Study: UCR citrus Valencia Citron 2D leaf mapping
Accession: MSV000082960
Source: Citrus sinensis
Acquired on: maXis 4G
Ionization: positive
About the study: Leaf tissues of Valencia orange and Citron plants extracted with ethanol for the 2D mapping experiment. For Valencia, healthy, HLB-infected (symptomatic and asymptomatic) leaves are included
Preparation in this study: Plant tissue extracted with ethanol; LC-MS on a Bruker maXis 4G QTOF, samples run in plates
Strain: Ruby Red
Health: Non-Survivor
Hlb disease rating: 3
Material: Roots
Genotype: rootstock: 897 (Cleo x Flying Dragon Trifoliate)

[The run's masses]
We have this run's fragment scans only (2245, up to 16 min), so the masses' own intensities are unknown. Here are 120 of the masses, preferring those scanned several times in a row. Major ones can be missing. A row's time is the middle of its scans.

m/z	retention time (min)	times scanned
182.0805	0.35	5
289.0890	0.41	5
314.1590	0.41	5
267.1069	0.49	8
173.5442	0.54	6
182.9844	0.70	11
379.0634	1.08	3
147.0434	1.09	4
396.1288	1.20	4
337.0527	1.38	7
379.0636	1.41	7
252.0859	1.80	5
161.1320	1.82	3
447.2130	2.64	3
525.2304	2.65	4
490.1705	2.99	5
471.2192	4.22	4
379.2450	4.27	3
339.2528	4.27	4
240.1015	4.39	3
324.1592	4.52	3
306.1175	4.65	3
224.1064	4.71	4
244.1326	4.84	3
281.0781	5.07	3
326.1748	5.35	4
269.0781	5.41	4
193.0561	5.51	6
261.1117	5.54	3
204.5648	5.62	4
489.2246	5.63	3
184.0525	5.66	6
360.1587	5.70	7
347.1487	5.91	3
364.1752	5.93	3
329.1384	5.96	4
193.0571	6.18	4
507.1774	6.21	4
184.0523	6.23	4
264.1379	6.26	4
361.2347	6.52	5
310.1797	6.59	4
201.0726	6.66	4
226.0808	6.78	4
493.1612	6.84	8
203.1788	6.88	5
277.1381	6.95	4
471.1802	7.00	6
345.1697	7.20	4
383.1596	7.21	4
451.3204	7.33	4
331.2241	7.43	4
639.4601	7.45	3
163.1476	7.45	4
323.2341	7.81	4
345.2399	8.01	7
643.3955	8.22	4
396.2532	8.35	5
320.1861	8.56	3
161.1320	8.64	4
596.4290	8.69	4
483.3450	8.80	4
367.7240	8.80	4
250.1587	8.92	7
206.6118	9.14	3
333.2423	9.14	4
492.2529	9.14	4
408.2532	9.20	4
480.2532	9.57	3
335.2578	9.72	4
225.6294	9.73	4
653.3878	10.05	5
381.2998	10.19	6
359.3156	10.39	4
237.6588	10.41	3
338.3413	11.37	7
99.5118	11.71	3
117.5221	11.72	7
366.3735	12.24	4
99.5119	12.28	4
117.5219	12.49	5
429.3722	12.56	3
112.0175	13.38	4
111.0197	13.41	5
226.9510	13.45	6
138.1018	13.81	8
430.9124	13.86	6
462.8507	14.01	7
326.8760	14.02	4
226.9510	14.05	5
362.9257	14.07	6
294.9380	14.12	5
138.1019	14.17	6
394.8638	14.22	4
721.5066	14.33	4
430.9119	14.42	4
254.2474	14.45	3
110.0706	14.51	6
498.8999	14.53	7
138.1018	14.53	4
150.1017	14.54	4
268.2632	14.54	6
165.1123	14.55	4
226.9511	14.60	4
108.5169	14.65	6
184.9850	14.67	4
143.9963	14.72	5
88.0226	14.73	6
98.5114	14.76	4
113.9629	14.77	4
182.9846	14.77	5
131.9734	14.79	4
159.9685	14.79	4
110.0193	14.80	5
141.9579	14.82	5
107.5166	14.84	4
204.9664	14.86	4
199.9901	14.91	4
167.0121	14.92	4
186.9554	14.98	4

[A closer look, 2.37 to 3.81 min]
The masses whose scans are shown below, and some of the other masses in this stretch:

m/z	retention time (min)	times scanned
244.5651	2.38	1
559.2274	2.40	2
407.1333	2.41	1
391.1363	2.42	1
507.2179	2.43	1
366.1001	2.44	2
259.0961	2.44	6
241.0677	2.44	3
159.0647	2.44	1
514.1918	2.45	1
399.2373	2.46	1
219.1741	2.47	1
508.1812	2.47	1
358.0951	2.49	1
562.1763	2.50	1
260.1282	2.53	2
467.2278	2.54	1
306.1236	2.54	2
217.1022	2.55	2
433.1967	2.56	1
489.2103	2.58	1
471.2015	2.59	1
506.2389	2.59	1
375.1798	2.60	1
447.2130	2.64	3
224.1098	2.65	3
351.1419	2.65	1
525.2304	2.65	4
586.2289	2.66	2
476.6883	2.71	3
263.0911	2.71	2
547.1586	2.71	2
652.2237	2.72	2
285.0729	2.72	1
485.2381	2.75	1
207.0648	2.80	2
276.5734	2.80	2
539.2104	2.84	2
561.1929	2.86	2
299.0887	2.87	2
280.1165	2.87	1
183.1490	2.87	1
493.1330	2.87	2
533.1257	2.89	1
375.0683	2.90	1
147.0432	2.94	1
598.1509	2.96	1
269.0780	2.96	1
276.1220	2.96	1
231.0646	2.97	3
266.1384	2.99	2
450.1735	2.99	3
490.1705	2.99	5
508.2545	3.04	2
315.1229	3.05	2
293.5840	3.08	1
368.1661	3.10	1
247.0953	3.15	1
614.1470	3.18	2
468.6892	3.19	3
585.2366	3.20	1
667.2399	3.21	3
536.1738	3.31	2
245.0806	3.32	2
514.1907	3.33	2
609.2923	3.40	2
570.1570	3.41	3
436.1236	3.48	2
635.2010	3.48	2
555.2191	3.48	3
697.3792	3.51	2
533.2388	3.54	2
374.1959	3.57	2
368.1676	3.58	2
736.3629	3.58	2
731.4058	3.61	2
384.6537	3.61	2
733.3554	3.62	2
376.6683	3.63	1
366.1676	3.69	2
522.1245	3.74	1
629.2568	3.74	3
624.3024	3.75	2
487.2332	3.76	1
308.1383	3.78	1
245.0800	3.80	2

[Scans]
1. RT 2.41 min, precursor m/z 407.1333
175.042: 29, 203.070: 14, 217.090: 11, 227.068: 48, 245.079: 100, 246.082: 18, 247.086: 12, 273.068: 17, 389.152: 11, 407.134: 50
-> C20H23O9+; most likely C20H22O9 as [M+H]+. No structure assigned. Confidence 0.77. Likely class: Coumarins and derivatives.
Annotated peaks: m/z 203.070 C12H11O3+; m/z 227.068 C14H11O3+ loss of C6H12O6; m/z 245.079 C14H13O4+ loss of C6H10O5; m/z 407.134 C20H23O9+ precursor
Possible structures for C20H24O10 [M+H-H2O]+ (probability): Praeroside II, CC1(C)Oc2ccc3ccc(=O)oc3c2C(O)C1OC1OC(CO)C(O)C(O)C1O: 9%; CC1(C)Oc2ccc3ccc(=O)oc3c2C(OC2OC(CO)C(O)C(O)C2O)C1O: 3%; other: 88%

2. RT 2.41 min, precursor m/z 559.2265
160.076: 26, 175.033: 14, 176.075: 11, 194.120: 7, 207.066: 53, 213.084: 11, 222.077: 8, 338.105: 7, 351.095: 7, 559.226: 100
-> C28H35N2O10+; most likely C28H34N2O10 as [M+H]+. No structure assigned. A better scan would help confirm this. Confidence 0.75.
Annotated peaks: m/z 160.076 C10H10NO+; m/z 175.033 C5H7N2O5+; m/z 207.066 C11H11O4+; m/z 222.077 C11H12NO4+; m/z 338.105 C12H20NO10+; m/z 351.095 C19H15N2O5+; m/z 559.226 C28H35N2O10+ precursor
Possible structures for C28H34N2O10 [M+H]+ (probability): CNCCc1c[nH]c2ccc(OC3OC(COC(=O)C=Cc4cc(OC)c(O)c(OC)c4)C(O)C(O)C3O)cc12 (in silico): 12%; other: 88%

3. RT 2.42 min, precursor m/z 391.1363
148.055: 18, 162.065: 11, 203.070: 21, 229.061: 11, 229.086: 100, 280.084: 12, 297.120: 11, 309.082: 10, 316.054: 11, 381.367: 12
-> Best ion formula, uncertain: C20H23O8+. A better scan would help confirm this. Confidence 0.71.
Annotated peaks: m/z 203.070 C12H11O3+ loss of C8H12O5; m/z 229.086 C14H13O3+ loss of C6H10O5

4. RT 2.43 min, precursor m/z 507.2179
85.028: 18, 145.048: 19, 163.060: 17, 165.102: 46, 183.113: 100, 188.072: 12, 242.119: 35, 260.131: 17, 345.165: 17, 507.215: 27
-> Ion formula C21H35N2O12+; adduct and structure open. Confidence 0.92.
Annotated peaks: m/z 85.028 C4H5O2+; m/z 145.048 C6H9O4+; m/z 163.060 C6H11O5+; m/z 165.102 C9H13N2O+; m/z 183.113 C9H15N2O2+; m/z 188.072 C11H10NO2+; m/z 242.119 C15H16NO2+; m/z 345.165 C15H25N2O7+ loss of C6H10O5; m/z 507.215 C21H35N2O12+ precursor

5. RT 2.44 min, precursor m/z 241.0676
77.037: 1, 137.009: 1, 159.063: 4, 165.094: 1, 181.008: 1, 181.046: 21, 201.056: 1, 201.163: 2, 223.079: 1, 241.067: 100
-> [M+Na]+ of C9H14O6; best candidate, uncertain: triacetin, CC(=O)OCC(COC(C)=O)OC(C)=O. Confidence 0.56.
Annotated peaks: m/z 137.009 C3H5O6+ loss of C6H9Na; m/z 181.046 C7H10NaO4+ loss of C2H4O2; m/z 241.067 C9H14NaO6+ precursor
Possible structures for C9H14O6 [M+Na]+ (probability): triacetin, CC(=O)OCC(COC(C)=O)OC(C)=O: 56%; dimethyl 3-acetyloxypentanedioate, COC(=O)CC(CC(=O)OC)OC(C)=O: 3%; other: 41%

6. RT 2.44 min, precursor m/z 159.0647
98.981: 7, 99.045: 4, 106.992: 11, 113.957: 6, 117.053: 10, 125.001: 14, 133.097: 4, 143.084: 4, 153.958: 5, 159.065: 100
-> Best ion formula, uncertain: C7H11O4+. A better scan would help confirm this.

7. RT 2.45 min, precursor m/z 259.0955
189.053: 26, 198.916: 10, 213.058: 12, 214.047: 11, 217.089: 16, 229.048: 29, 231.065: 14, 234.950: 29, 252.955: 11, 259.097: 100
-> Best ion formula, uncertain: C15H15O4+.

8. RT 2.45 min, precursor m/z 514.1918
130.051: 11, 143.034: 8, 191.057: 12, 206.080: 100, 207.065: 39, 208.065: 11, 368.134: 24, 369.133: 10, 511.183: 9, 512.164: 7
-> C23H32NO12+; most likely C23H31NO12 as [M+H]+. No structure assigned. Confidence 0.91. Likely class: Quinolines and derivatives. A better scan would help confirm this.
Annotated peaks: m/z 130.051 C5H8NO3+; m/z 143.034 C6H7O4+; m/z 206.080 C11H12NO3+; m/z 207.065 C11H11O4+; m/z 368.134 C17H22NO8+ loss of C6H10O4; m/z 369.133 C21H21O6+
Possible structures for C23H31NO12 [M+H]+ (probability): COc1cc(=O)n(C)c2c(OC3OC(COC4OC(C)C(O)C(O)C4O)C(O)C(O)C3O)cccc12 (in silico): 13%; other: 87%

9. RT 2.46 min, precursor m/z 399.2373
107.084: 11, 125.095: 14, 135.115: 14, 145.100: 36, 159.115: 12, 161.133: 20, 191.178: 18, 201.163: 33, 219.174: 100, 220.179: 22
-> C21H35O7+; most likely C21H34O7 as [M+H]+. No structure assigned. Confidence 0.80.
Annotated peaks: m/z 107.084 C8H11+; m/z 125.095 C8H13O+; m/z 145.100 C11H13+; m/z 161.133 C12H17+; m/z 191.178 C14H23+; m/z 201.163 C15H21+ loss of C6H14O7; m/z 219.174 C15H23O+ loss of C6H12O6

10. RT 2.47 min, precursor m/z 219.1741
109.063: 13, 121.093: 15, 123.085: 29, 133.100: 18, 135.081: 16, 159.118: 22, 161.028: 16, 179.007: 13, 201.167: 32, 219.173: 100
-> Ion formula C15H23O+; adduct and structure open.

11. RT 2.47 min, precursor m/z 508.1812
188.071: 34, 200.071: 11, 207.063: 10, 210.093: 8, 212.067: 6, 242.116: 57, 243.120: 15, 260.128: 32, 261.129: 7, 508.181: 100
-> C24H30NO11+; most likely C24H29NO11 as [M+H]+. No structure assigned. Confidence 0.89. Likely class: Quinolines and derivatives.
Annotated peaks: m/z 188.071 C11H10NO2+; m/z 200.071 C12H10NO2+; m/z 207.063 C11H11O4+; m/z 242.116 C15H16NO2+; m/z 260.128 C15H18NO3+; m/z 508.181 C24H30NO11+ precursor

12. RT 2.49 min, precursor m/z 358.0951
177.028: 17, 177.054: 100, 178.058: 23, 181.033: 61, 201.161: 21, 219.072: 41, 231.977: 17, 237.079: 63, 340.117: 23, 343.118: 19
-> C15H20NO7S+; most likely C15H19NO7S as [M+H]+. No structure assigned. A better scan would help confirm this. Confidence 0.79.
Annotated peaks: m/z 177.054 C10H9O3+ loss of C5H11NO4S; m/z 237.079 C9H17O5S+ loss of C6H3NO2

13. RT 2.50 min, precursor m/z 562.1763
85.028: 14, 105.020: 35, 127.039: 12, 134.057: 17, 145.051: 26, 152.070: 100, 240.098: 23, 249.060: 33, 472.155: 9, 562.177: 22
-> C23H32NO15+; most likely C23H31NO15 as [M+H]+. No structure assigned. Confidence 0.89.
Annotated peaks: m/z 85.028 C4H5O2+; m/z 127.039 C6H7O3+; m/z 152.070 C8H10NO2+; m/z 249.060 C9H13O8+; m/z 562.177 C23H32NO15+ precursor

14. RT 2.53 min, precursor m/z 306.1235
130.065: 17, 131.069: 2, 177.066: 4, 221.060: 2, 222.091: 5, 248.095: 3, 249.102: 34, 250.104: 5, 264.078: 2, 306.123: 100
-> C18H16N3O2+; most likely C18H15N3O2 as [M+H]+. No structure assigned. Confidence 0.83.
Annotated peaks: m/z 130.065 C9H8N+ loss of C9H8N2O2; m/z 177.066 C9H9N2O2+ loss of C9H7N; m/z 221.060 C15H9O2+ loss of C3H7N3; m/z 222.091 C15H12NO+ loss of C3H4N2O; m/z 249.102 C16H13N2O+ loss of C2H3NO; m/z 264.078 C15H10N3O2+ loss of C3H6; m/z 306.123 C18H16N3O2+ precursor

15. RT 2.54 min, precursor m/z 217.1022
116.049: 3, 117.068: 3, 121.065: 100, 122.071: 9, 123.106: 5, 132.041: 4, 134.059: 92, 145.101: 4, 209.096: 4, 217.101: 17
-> Formula candidates: C9H17N2O2S+, score 0.09.

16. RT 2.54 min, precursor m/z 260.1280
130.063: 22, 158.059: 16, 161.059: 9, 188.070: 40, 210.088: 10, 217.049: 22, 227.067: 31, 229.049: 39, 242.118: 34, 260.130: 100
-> C15H18NO3+; most likely C15H17NO3 as [M+H]+. No structure assigned.

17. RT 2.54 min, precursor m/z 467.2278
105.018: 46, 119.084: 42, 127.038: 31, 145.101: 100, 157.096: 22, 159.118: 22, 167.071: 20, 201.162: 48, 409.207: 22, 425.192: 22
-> Best ion formula, uncertain: C24H35O9+. Confidence 0.57.
Annotated peaks: m/z 105.018 C3H5O4+; m/z 119.084 C9H11+; m/z 127.038 C6H7O3+; m/z 145.101 C11H13+; m/z 167.071 C9H11O3+; m/z 201.162 C15H21+

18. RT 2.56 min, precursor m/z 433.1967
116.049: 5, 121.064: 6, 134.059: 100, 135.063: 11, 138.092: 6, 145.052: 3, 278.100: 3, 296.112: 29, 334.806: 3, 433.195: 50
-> C22H29N2O7+; most likely C22H28N2O7 as [M+H]+. No structure assigned. Confidence 0.94. Likely class: Benzene and substituted derivatives.
Annotated peaks: m/z 116.049 C8H6N+; m/z 121.064 C8H9O+; m/z 134.059 C8H8NO+; m/z 138.092 C8H12NO+; m/z 296.112 C14H18NO6+ loss of C8H11NO; m/z 433.195 C22H29N2O7+ precursor
Possible structures for C22H28N2O7 [M+H]+ (probability): CNc1ccccc1C(=O)OCC1OC(Oc2ccc(CCN)cc2)C(O)C(O)C1O (in silico): 19%; other: 81%

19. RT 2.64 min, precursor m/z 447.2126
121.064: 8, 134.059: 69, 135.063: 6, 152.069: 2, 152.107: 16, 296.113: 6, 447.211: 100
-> C23H31N2O7+; most likely C23H30N2O7 as [M+H]+. No structure assigned. Confidence 0.99. Likely class: Benzene and substituted derivatives.
Annotated peaks: m/z 121.064 C8H9O+; m/z 134.059 C8H8NO+; m/z 152.107 C9H14NO+; m/z 296.113 C14H18NO6+ loss of C9H13NO; m/z 447.211 C23H31N2O7+ precursor
Possible structures for C23H30N2O7 [M+H]+ (probability): CNCCc1ccc(OC2OC(COC(=O)c3ccccc3NC)C(O)C(O)C2O)cc1 (in silico): 18%; other: 82%

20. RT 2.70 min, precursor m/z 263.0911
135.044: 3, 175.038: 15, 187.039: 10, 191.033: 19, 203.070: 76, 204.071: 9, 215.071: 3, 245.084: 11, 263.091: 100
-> C14H15O5+; most likely C14H14O5 as [M+H]+. No structure assigned. Confidence 1.00. Likely class: Coumarins and derivatives.
Annotated peaks: m/z 135.044 C8H7O2+ loss of C6H8O3; m/z 175.038 C10H7O3+ loss of C4H8O2; m/z 187.039 C11H7O3+ loss of C3H8O2; m/z 191.033 C10H7O4+ loss of C4H8O; m/z 203.070 C12H11O3+ loss of C2H4O2; m/z 215.071 C13H11O3+ loss of CH4O2; m/z 263.091 C14H15O5+ precursor

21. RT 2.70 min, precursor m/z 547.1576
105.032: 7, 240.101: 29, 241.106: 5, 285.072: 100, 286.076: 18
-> Appears at about the same time as scan 20, and together they fit one molecule, C14H14O5, as [M+H]+ there and [2M+Na]+ here. So this ion is probably C28H28NaO10+.
Annotated peaks: m/z 105.032 C7H5O+

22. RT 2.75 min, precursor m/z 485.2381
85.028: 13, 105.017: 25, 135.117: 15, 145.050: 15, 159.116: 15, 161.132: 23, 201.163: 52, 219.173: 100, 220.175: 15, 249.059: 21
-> Ion formula C24H37O10+; adduct and structure open. Confidence 0.99. Likely class: Prenol lipids.
Annotated peaks: m/z 85.028 C4H5O2+; m/z 105.017 C3H5O4+; m/z 135.117 C10H15+; m/z 145.050 C6H9O4+; m/z 159.116 C12H15+; m/z 161.132 C12H17+; m/z 201.163 C15H21+; m/z 219.173 C15H23O+; m/z 249.059 C9H13O8+

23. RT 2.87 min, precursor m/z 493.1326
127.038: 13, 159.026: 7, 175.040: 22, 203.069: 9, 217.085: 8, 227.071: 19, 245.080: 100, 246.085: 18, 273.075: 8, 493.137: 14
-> Ion formula C23H25O12+; adduct and structure open. Confidence 0.99. Likely class: Coumarins and derivatives.
Annotated peaks: m/z 127.038 C6H7O3+; m/z 175.040 C10H7O3+; m/z 203.069 C12H11O3+; m/z 217.085 C13H13O3+; m/z 227.071 C14H11O3+; m/z 245.080 C14H13O4+; m/z 273.075 C15H13O5+; m/z 493.137 C23H25O12+ precursor

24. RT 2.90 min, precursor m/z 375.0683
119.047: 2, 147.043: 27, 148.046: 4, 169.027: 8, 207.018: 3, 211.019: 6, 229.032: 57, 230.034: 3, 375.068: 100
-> C16H16NaO9+; most likely C16H16O9 as [M+Na]+. No structure assigned. Confidence 0.96.
Annotated peaks: m/z 211.019 C7H8NaO6+ loss of C9H8O3; m/z 375.068 C16H16NaO9+ precursor
Possible structures for C16H16O9 [M+Na]+ (probability): COC(=O)C(CC(=O)O)C(OC(=O)C=Cc1ccc(O)cc1)C(=O)O (in silico): 10%; COC(=O)CC(C(=O)O)C(OC(=O)C=Cc1ccc(O)cc1)C(=O)O: 9%; other: 81%

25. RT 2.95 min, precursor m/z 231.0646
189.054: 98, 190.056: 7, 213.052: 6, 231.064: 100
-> C13H11O4+; most likely C13H10O4 as [M+H]+. No structure assigned. Confidence 0.97.
Annotated peaks: m/z 189.054 C11H9O3+ loss of C2H2O; m/z 213.052 C13H9O3+ loss of H2O; m/z 231.064 C13H11O4+ precursor
Possible structures for C13H10O4 [M+H]+ (probability): 7-hydroxy-6-(3-oxobut-1-en-1-yl)-2H-chromen-2-one, CC(=O)C=Cc1cc2ccc(=O)oc2cc1O: 30%; 7-hydroxy-3-[(E)-3-oxobut-1-enyl]chromen-2-one, CC(=O)C=Cc1cc2ccc(O)cc2oc1=O: 5%; other: 65%

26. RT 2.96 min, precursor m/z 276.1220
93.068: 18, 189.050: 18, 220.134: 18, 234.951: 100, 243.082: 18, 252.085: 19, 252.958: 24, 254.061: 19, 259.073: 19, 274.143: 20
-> Not annotated.

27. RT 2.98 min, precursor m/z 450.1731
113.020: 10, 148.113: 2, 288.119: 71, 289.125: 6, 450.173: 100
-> C20H29NNaO9+; most likely C20H29NO9 as [M+Na]+. No structure assigned. Confidence 0.92.
Annotated peaks: m/z 113.020 C3H6NaO3+; m/z 288.119 C14H19NNaO4+ loss of C6H10O5; m/z 450.173 C20H29NNaO9+ precursor

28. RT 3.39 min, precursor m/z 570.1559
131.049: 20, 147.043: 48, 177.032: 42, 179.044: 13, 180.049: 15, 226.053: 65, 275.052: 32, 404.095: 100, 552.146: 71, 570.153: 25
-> Mass differences fit H2O to 552.146. Formula candidates: C23H28N3O14+, score 0.22.

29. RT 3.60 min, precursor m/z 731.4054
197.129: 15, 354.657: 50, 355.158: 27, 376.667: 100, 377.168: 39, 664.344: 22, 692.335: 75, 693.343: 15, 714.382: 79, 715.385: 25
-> C35H55N8O9+; most likely C35H51N7O9 as [M+NH4]+. No structure assigned. Much of the strong signal is not assigned to this ion.

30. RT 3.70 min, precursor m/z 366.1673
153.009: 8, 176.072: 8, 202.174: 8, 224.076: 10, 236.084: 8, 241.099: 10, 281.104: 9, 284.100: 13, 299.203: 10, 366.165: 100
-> Best ion formula, uncertain: C20H25NNaO4+. Another ion of the same compound would help confirm this.

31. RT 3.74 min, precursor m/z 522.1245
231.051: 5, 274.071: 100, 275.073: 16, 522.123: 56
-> Formula candidates: C23H24NO13+, score 0.59; C15H30N3O13P2+, score 0.10. Assuming C23H24NO13+: assigned product ions: 274.071 C14H12NO5+, 231.051 C9H11O7+.

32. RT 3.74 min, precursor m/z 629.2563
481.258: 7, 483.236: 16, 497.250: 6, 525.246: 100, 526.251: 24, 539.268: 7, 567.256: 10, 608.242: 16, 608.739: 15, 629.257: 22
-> C31H42NaO12+; most likely C31H42O12 as [M+Na]+. No structure assigned. Confidence 0.92.
Annotated peaks: m/z 567.256 C30H40NaO9+ loss of CH2O3; m/z 629.257 C31H42NaO12+ precursor

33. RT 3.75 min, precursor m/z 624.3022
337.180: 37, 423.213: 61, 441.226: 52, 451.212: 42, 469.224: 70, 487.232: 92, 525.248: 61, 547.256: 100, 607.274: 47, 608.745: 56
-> Elutes with scan 32, and the two masses fit one molecule, C31H42O12, as [M+Na]+ there and [M+NH4]+ here. So this ion is probably C31H46NO12+.
Annotated peaks: m/z 337.180 C22H25O3+; m/z 441.226 C26H33O6+ loss of C5H13NO6; m/z 451.212 C20H35O11+ loss of C11H11NO; m/z 469.224 C20H37O12+ loss of C11H9N; m/z 487.232 C27H35O8+ loss of C4H11NO4; m/z 525.248 C30H37O8+; m/z 547.256 C29H39O10+ loss of C2H7NO2; m/z 607.274 C31H43O12+ loss of NH3

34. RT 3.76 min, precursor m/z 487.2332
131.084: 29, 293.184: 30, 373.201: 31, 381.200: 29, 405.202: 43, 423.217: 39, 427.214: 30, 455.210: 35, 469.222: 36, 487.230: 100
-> Best ion formula, uncertain: C27H35O8+. A better scan would help confirm this. Confidence 0.75.
Annotated peaks: m/z 131.084 C10H11+; m/z 373.201 C22H29O5+ loss of C5H6O3; m/z 405.202 C26H29O4+; m/z 423.217 C26H31O5+ loss of CH2O2 + H2O; m/z 427.214 C25H31O6+ loss of C2H4O2; m/z 469.222 C27H33O7+ loss of H2O; m/z 487.230 C27H35O8+ precursor

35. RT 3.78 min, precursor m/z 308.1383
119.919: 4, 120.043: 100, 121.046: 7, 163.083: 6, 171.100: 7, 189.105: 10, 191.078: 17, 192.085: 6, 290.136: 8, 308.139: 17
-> C18H18N3O2+; most likely C18H17N3O2 as [M+H]+. No structure assigned. A better scan would help confirm this. Confidence 0.73.
Annotated peaks: m/z 120.043 C7H6NO+ loss of C11H12N2O; m/z 308.139 C18H18N3O2+ precursor

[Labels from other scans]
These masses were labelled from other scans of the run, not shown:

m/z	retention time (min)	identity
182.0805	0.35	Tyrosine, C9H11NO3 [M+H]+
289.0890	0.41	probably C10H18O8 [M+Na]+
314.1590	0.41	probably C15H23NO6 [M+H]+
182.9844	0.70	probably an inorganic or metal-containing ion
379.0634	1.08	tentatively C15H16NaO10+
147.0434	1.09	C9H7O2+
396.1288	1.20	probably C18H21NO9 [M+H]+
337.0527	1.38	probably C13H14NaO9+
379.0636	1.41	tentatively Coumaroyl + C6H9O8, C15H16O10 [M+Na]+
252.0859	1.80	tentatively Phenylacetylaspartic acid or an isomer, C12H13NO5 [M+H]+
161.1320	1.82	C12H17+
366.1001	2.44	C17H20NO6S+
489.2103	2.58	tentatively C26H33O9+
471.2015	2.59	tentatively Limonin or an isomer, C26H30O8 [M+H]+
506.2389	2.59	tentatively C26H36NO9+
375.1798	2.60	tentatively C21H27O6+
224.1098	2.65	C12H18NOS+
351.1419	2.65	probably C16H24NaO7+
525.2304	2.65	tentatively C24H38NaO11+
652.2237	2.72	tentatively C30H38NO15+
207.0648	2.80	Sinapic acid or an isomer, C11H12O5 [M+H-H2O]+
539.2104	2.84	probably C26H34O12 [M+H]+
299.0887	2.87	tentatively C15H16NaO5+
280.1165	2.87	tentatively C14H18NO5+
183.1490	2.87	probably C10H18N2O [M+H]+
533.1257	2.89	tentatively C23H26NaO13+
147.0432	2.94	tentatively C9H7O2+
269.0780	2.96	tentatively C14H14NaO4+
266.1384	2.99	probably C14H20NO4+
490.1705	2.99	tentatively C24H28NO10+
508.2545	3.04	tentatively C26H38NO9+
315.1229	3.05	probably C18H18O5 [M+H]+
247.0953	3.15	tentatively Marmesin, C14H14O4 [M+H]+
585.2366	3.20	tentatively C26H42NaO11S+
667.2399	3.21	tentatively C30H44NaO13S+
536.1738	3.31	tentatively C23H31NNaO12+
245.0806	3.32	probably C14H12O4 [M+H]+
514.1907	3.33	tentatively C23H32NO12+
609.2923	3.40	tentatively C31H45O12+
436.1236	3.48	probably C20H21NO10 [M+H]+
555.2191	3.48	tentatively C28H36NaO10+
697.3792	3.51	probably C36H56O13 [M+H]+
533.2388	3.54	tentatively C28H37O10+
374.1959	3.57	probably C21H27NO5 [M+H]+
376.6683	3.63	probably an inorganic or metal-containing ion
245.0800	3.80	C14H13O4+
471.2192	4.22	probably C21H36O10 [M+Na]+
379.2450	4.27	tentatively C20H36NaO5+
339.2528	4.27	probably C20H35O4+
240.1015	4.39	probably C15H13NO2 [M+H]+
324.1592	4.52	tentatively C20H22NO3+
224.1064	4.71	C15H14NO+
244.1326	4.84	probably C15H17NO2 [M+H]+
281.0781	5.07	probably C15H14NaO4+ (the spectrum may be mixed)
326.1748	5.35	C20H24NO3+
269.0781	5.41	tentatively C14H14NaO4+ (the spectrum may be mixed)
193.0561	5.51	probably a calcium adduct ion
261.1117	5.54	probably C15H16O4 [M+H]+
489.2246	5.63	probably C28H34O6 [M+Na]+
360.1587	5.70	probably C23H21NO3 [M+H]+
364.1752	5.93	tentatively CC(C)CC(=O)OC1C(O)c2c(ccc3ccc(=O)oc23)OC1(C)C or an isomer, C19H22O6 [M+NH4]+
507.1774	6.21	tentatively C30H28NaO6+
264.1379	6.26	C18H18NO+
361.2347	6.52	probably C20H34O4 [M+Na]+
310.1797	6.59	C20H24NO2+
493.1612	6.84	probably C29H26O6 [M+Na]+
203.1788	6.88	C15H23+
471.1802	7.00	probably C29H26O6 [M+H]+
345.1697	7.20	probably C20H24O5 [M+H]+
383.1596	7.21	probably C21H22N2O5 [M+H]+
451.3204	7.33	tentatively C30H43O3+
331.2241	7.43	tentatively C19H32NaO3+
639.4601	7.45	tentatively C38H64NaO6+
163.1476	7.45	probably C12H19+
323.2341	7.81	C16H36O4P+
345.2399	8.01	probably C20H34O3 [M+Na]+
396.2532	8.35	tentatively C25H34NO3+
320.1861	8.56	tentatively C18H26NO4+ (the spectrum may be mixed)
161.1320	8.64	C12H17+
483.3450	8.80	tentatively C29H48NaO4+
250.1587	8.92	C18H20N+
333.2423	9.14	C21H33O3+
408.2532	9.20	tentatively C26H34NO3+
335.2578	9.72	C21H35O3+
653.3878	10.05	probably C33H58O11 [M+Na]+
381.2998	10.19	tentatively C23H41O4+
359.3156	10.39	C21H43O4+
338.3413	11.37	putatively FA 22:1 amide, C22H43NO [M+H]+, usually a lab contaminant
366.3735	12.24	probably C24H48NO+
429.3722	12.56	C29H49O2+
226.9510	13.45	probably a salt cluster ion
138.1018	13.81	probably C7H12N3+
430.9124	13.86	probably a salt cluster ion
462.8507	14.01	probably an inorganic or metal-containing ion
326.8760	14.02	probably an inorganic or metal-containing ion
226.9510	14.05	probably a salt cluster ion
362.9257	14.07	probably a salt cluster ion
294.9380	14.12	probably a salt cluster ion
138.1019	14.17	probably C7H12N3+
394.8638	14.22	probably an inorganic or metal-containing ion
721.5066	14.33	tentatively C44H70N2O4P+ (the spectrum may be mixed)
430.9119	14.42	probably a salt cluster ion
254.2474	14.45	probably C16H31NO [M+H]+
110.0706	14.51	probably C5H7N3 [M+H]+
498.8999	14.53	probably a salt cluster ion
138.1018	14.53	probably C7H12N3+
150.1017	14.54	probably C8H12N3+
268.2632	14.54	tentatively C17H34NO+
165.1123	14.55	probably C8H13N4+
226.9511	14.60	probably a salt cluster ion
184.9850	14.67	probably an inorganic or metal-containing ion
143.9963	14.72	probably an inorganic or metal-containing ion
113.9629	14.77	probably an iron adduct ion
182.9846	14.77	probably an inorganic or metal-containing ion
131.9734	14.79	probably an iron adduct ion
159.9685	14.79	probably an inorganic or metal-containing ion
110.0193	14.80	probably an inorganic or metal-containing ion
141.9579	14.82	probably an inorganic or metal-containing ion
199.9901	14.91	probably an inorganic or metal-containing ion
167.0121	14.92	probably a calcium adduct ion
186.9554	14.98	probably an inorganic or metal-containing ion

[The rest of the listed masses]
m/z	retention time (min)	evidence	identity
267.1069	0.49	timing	probably [M+H]+ of the molecule that gives 289.0890 (C10H18O8)
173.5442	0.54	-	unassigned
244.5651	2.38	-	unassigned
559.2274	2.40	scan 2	probably C28H34N2O10 [M+H]+
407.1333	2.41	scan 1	probably C20H22O9 [M+H]+
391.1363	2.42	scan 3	tentatively C20H23O8+
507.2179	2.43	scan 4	C21H35N2O12+
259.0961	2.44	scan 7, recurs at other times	tentatively C15H15O4+ (perhaps background, or a peak's tail)
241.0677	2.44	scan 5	tentatively triacetin, C9H14O6 [M+Na]+
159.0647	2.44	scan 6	tentatively C7H11O4+
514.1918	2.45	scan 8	probably C23H31NO12 [M+H]+
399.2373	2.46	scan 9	probably C21H34O7 [M+H]+
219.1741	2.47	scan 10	probably C15H23O+
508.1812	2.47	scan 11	probably C24H29NO11 [M+H]+
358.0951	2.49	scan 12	probably C15H19NO7S [M+H]+
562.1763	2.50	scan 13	probably C23H31NO15 [M+H]+
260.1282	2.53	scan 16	probably C15H17NO3 [M+H]+
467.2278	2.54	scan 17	tentatively C24H35O9+
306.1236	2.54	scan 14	probably C18H15N3O2 [M+H]+
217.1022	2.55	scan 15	unassigned
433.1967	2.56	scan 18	probably C22H28N2O7 [M+H]+
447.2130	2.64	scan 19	probably C23H30N2O7 [M+H]+
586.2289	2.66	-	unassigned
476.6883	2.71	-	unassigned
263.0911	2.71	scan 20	probably C14H14O5 [M+H]+
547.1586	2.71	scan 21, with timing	probably [2M+Na]+ of the molecule that gives 263.0911 (C14H14O5)
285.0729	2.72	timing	probably [M+Na]+ of the molecule that gives 263.0911 (C14H14O5)
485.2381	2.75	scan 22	C24H37O10+
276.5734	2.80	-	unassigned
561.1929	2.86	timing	probably [M+Na]+ of the molecule that gives 539.2104 (C26H34O12)
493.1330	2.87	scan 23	C23H25O12+
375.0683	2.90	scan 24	probably C16H16O9 [M+Na]+
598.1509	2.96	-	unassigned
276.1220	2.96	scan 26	unassigned
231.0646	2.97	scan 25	probably C13H10O4 [M+H]+
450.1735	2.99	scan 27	probably C20H29NO9 [M+Na]+
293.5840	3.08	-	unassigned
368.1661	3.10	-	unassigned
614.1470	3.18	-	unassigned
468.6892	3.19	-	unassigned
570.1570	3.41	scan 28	unassigned
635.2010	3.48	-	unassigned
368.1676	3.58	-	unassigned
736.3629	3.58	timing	probably [M+Na]+ of the molecule that gives 731.4058 (C35H51N7O9)
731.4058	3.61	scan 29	probably C35H51N7O9 [M+NH4]+ (the spectrum may be mixed)
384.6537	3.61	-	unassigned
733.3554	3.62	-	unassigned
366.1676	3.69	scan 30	tentatively C20H25NNaO4+
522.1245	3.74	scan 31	unassigned
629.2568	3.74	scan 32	probably C31H42O12 [M+Na]+
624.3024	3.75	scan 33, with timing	probably [M+NH4]+ of the molecule that gives 629.2568 (C31H42O12)
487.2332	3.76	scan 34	tentatively C27H35O8+
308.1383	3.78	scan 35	probably C18H17N3O2 [M+H]+
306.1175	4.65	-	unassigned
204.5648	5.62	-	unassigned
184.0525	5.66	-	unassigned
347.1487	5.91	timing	probably [M+H]+ of the molecule that gives 364.1752 (C19H22O6)
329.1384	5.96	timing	probably [M+H-H2O]+ of the molecule that gives 364.1752 (C19H22O6)
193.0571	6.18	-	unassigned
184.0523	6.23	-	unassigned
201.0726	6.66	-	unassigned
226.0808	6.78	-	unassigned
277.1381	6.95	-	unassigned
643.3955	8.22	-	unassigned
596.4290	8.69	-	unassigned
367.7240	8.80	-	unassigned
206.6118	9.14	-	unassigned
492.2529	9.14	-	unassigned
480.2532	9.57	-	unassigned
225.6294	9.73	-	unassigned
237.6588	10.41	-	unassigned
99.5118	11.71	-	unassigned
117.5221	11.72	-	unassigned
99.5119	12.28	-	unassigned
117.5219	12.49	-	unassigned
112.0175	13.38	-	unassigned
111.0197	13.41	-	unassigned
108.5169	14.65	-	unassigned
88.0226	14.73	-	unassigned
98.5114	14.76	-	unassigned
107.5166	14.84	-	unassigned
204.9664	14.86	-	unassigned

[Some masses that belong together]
- At 0.41 min, 2 masses probably come from one molecule, C10H18O8: 289.0890 [M+Na]+ and 267.1069 [M+H]+.
- At 2.71 min, 3 masses probably come from one molecule, C14H14O5: 263.0911 [M+H]+, 285.0729 [M+Na]+ and 547.1586 [2M+Na]+.
- At 2.84 min, 2 masses probably come from one molecule, C26H34O12: 539.2104 [M+H]+ and 561.1929 [M+Na]+.
- At 3.61 min, 2 masses probably come from one molecule, C35H51N7O9: 731.4058 [M+NH4]+ and 736.3629 [M+Na]+.
- At 3.74 min, 2 masses probably come from one molecule, C31H42O12: 629.2568 [M+Na]+ and 624.3024 [M+NH4]+.
- At 5.93 min, 3 masses probably come from one molecule, tentatively CC(C)CC(=O)OC1C(O)c2c(ccc3ccc(=O)oc23)OC1(C)C or an isomer (C19H22O6): 364.1752 [M+NH4]+, 347.1487 [M+H]+ and 329.1384 [M+H-H2O]+.